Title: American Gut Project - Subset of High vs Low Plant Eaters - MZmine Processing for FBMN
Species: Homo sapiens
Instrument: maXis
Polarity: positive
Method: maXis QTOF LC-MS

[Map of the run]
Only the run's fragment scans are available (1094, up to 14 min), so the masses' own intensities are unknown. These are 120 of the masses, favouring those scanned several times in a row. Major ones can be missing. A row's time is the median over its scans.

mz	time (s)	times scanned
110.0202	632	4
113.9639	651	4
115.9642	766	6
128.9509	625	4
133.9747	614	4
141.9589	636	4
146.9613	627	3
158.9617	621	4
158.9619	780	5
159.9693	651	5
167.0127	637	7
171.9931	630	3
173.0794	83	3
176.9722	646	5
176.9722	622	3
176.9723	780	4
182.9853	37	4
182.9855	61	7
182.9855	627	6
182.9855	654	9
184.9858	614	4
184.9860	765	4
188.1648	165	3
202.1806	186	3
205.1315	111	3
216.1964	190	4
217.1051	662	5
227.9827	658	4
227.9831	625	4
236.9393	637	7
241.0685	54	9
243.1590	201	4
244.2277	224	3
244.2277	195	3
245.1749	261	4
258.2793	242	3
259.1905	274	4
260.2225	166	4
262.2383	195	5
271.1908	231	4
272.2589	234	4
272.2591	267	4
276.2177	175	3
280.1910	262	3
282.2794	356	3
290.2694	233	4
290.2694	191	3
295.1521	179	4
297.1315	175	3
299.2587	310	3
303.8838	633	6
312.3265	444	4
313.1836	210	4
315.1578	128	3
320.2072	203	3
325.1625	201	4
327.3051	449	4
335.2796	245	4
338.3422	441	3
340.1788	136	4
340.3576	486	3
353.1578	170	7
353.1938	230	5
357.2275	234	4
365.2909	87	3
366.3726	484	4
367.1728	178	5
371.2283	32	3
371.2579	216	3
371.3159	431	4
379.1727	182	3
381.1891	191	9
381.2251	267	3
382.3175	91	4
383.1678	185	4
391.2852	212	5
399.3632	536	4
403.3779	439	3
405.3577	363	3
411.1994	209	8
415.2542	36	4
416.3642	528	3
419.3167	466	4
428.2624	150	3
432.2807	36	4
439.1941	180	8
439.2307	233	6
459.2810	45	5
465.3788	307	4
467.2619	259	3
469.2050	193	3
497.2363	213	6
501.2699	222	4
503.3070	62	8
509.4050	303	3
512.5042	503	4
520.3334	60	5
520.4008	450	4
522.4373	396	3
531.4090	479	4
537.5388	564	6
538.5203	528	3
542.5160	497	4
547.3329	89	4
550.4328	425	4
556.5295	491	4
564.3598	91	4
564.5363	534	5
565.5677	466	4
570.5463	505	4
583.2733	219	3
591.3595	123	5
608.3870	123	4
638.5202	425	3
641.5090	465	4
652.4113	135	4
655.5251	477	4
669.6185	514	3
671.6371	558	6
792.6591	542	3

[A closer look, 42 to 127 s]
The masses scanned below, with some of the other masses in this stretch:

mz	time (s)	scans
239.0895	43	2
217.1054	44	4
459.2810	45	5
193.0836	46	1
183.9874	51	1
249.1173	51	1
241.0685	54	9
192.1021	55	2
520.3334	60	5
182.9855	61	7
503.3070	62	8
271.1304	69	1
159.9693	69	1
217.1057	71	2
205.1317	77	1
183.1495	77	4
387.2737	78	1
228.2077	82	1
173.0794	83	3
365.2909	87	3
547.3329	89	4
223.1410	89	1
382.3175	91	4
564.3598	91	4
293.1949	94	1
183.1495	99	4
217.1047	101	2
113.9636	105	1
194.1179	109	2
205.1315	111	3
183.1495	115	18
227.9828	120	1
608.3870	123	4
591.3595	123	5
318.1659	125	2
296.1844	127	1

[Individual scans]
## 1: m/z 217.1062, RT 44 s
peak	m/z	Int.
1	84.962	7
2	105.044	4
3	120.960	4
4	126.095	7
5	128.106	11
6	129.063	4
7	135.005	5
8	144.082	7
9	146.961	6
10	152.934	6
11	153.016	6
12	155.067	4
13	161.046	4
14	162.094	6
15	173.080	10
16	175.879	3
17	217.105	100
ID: Tentative composition C9H14N4NaO+. This scan alone may not settle the call.

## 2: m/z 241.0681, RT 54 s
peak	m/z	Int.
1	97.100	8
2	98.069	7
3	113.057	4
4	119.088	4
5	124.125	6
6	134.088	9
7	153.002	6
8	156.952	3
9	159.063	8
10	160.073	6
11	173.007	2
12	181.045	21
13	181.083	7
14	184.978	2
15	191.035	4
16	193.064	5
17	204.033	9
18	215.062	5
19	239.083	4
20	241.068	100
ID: Tentative composition C9H14NaO6+.

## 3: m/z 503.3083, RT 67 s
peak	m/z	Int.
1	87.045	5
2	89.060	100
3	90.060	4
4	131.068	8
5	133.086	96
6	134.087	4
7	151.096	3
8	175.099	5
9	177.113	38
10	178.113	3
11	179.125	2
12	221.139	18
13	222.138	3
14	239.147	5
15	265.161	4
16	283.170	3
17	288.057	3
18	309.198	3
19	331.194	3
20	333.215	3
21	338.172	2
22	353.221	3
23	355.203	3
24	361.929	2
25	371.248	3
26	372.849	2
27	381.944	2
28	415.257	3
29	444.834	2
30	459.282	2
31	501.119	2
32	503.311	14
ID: Putatively undecaethylene glycol (C22H46O12, [M+H]+): C(COCCOCCO)OCCOCCOCCOCCOCCOCCOCCOCCO.
Peak formulas, by exact mass: 503.311 precursor; 459.282 C20H43O11+ (C2H4O lost); 221.139 C10H21O5+ (piece *CCOCCOCCOCCOCCO); 177.113 C8H17O4+ (piece *CCOCCOCCOCCO); 133.086 C6H13O3+ (piece *CCOCCOCCO); 89.060 C4H9O2+ (piece *CCOCCO)

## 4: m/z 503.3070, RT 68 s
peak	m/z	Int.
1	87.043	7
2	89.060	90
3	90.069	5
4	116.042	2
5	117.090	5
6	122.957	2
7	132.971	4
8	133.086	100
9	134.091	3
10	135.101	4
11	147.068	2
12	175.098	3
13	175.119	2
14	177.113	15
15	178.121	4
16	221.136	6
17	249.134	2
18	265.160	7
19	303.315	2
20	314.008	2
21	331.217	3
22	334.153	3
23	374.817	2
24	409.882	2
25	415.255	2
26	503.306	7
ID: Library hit: undecaethylene glycol; C22H46O12; [M+H]+; OCCOCCOCCOCCOCCOCCOCCOCCOCCOCCOCCO.
Peak formulas, by exact mass: 503.306 precursor; 265.160 C19H21O+; 177.113 C8H17O4+ (piece *CCOCCOCCOCCO); 135.101 C6H15O3+ (piece *CCOCCOCCO); 133.086 C6H13O3+ (piece *CCOCCOCCO); 89.060 C4H9O2+ (piece *CCOCCO); 87.043 C4H7O2+

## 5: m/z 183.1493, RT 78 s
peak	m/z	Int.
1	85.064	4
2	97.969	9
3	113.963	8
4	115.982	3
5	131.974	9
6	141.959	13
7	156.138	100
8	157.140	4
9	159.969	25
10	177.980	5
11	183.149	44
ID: Likely formula C10H18N2O ([M+H]+, ion C10H19N2O+). Estimated probability 0.92.
Peak formulas, by exact mass: 183.149 precursor; 156.138 C9H18NO+ (HCN lost)

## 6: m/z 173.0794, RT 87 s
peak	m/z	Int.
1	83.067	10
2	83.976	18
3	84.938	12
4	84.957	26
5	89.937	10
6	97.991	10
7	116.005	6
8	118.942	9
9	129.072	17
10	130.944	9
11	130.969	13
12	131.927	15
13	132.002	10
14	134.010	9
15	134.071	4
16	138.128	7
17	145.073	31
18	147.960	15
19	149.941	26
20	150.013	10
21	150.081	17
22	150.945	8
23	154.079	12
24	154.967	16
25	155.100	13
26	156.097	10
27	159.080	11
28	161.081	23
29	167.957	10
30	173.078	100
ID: Small ions: 134.071 C7H8N3+.

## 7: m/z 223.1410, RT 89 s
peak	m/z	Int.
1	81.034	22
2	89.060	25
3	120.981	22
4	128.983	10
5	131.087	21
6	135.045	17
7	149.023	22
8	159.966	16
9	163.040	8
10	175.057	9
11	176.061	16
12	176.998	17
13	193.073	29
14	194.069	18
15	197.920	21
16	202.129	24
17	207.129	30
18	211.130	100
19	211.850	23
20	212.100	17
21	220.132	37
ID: Small ions: 89.060 C4H9O2+.

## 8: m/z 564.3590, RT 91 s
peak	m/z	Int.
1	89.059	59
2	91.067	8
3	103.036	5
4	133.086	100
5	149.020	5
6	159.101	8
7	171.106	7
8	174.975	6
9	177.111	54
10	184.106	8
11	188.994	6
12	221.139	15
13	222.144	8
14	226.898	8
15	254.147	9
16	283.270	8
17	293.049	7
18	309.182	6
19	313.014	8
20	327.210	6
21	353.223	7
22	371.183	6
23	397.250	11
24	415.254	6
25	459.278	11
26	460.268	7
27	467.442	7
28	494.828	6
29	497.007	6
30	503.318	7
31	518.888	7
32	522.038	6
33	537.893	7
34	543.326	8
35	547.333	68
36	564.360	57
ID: [M+NH4]+ of C24H50O13, probably dodecaethylene glycol, OCCOCCOCCOCCOCCOCCOCCOCCOCCOCCOCCOCCO. Estimated probability 0.83.
Chance of each structure for C24H50O13 [M+NH4]+: dodecaethylene glycol, OCCOCCOCCOCCOCCOCCOCCOCCOCCOCCOCCOCCO 0.83; COC(COCCOCCOCCOCCOCCOCCOCCOCCOCCOCCO)OC 0.03; not listed 0.14
Peak formulas, by exact mass: 564.360 precursor; 547.333 C24H51O13+ (NH3 lost); 459.278 C20H43O11+ (piece *OCCOCCOCCOCCOCCOCCOCCOCCOCCOCCO); 415.254 C18H39O10+ (piece *OCCOCCOCCOCCOCCOCCOCCOCCOCCO); 221.139 C10H21O5+ (piece *CCOCCOCCOCCOCCO); 159.101 C8H15O3+; 133.086 C6H13O3+ (piece *CCOCCOCCO); 89.059 C4H9O2+ (piece *CCOCCO)

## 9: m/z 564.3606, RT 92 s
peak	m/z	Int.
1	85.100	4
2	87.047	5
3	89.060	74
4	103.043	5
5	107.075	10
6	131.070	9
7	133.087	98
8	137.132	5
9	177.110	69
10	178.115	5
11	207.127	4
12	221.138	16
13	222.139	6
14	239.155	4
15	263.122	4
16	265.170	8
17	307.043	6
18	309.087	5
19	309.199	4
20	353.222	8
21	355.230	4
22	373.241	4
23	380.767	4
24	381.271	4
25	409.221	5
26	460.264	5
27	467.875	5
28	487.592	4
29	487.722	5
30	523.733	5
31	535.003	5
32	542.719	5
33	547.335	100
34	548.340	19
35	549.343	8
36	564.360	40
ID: C24H50O13, seen as [M+NH4]+; assigned to dodecaethylene glycol, OCCOCCOCCOCCOCCOCCOCCOCCOCCOCCOCCOCCO. Estimated probability 0.94. Class: Organooxygen compounds.
Chance of each structure for C24H50O13 [M+NH4]+: dodecaethylene glycol, OCCOCCOCCOCCOCCOCCOCCOCCOCCOCCOCCOCCO 0.94; not listed 0.06
Peak formulas, by exact mass: 564.360 precursor; 547.335 C24H51O13+ (NH3 lost); 221.138 C10H21O5+ (piece *CCOCCOCCOCCOCCO); 137.132 C10H17+; 133.087 C6H13O3+ (piece *CCOCCOCCO); 131.070 C6H11O3+; 89.060 C4H9O2+ (piece *CCOCCO)

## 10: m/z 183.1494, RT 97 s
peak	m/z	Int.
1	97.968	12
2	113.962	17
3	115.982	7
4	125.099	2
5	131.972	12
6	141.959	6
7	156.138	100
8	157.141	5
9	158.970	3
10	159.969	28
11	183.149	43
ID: Likely formula C10H18N2O ([M+H]+, ion C10H19N2O+). Estimated probability 0.91.
Peak formulas, by exact mass: 183.149 precursor; 156.138 C9H18NO+ (HCN lost)

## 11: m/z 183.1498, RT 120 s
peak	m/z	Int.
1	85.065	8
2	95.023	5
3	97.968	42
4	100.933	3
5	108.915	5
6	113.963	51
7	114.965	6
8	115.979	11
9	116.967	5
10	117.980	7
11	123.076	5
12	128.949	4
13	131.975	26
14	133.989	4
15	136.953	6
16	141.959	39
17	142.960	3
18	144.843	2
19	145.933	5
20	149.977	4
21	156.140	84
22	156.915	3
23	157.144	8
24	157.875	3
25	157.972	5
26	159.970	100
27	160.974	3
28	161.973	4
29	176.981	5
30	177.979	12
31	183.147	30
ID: Likely inorganic or metal-containing ion. This scan alone may not settle the call. Estimated probability 0.70.

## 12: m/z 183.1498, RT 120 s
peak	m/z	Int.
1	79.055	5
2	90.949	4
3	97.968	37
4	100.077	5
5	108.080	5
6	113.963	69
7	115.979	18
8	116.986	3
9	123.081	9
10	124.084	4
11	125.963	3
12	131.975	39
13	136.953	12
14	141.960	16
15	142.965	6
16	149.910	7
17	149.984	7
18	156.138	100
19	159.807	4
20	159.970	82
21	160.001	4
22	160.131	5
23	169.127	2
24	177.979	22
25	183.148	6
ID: Likely formula C10H18N2O ([M+H]+, ion C10H19N2O+). Much of the strong signal is not assigned to this ion.

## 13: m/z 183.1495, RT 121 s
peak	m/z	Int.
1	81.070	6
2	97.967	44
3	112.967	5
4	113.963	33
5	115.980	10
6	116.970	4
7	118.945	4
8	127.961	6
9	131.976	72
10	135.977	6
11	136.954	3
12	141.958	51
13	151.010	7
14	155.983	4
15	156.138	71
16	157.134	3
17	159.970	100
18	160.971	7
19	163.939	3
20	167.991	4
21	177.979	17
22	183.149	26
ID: Likely formula C10H18N2O ([M+H]+, ion C10H19N2O+). Much of the strong signal is not assigned to this ion.

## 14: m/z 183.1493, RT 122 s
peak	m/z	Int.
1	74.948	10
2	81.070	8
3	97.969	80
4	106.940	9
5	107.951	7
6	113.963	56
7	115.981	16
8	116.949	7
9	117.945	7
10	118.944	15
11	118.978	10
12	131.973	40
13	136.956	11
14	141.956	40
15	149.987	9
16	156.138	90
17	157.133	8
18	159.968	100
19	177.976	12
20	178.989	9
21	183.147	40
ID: Likely formula C10H18N2O ([M+H]+, ion C10H19N2O+). Much of the strong signal is not assigned to this ion.

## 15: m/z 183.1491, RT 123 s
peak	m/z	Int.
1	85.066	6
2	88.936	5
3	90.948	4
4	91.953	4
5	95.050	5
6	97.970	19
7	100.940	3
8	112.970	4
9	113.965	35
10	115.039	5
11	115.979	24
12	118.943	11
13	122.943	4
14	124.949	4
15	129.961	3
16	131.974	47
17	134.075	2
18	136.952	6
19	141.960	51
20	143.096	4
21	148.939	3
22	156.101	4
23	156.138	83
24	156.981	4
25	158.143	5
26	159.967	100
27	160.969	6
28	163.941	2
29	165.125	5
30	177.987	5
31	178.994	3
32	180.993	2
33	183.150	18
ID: Likely formula C10H18N2O ([M+H]+, ion C10H19N2O+). Much of the strong signal is not assigned to this ion.

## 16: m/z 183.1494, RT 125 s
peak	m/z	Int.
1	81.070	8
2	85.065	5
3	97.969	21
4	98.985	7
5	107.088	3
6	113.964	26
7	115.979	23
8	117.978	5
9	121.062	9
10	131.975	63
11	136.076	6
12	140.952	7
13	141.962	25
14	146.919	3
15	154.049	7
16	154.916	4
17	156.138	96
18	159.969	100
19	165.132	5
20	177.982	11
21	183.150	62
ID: Likely formula C10H18N2O ([M+H]+, ion C10H19N2O+). Much of the strong signal is not assigned to this ion.

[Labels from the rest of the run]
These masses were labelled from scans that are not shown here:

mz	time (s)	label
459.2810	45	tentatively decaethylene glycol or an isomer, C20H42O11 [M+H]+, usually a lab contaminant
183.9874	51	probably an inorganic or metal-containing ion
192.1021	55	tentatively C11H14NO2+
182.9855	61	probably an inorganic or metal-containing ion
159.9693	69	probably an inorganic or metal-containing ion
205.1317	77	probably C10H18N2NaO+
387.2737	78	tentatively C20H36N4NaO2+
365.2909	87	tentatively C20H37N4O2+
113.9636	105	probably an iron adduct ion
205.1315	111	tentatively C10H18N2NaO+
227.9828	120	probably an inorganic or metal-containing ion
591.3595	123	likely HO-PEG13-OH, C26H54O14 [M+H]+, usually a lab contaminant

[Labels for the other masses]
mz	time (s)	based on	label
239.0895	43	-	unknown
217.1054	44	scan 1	tentatively C9H14N4NaO+
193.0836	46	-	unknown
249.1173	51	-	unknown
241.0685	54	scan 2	tentatively C9H14NaO6+
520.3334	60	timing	probably [M+NH4]+ of the molecule that gives 503.3070 (putatively undecaethylene glycol), usually a lab contaminant
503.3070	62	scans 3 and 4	putatively undecaethylene glycol, C22H46O12 [M+H]+, usually a lab contaminant
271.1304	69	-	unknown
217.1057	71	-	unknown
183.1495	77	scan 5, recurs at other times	probably C10H18N2O [M+H]+ (perhaps background, or a peak's tail)
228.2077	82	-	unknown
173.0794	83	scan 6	unknown
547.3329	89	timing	probably [M+H]+ of the molecule that gives 564.3598 (likely dodecaethylene glycol), usually a lab contaminant
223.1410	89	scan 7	unknown
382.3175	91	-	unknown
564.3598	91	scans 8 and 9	likely dodecaethylene glycol, C24H50O13 [M+NH4]+, usually a lab contaminant
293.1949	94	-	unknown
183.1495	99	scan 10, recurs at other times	probably C10H18N2O [M+H]+ (perhaps background, or a peak's tail)
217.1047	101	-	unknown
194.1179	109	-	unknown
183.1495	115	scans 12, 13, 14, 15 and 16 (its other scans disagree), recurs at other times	probably C10H18N2O [M+H]+ (the spectrum may be mixed) (perhaps background, or a peak's tail)
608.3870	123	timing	probably [M+NH4]+ of the molecule that gives 591.3595 (likely HO-PEG13-OH), usually a lab contaminant
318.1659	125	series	probably a PEG-type polymer or detergent, in a series 44.026 Da apart in neutral mass
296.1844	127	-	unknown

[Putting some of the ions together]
- At 62 s, 2 masses probably come from one molecule, putatively undecaethylene glycol (C22H46O12), usually a lab contaminant: 503.3070 [M+H]+ and 520.3334 [M+NH4]+.
- At 91 s, 2 masses probably come from one molecule, likely dodecaethylene glycol (C24H50O13), usually a lab contaminant: 564.3598 [M+NH4]+ and 547.3329 [M+H]+.
- At 123 s, 2 masses probably come from one molecule, likely HO-PEG13-OH (C26H54O14), usually a lab contaminant: 591.3595 [M+H]+ and 608.3870 [M+NH4]+.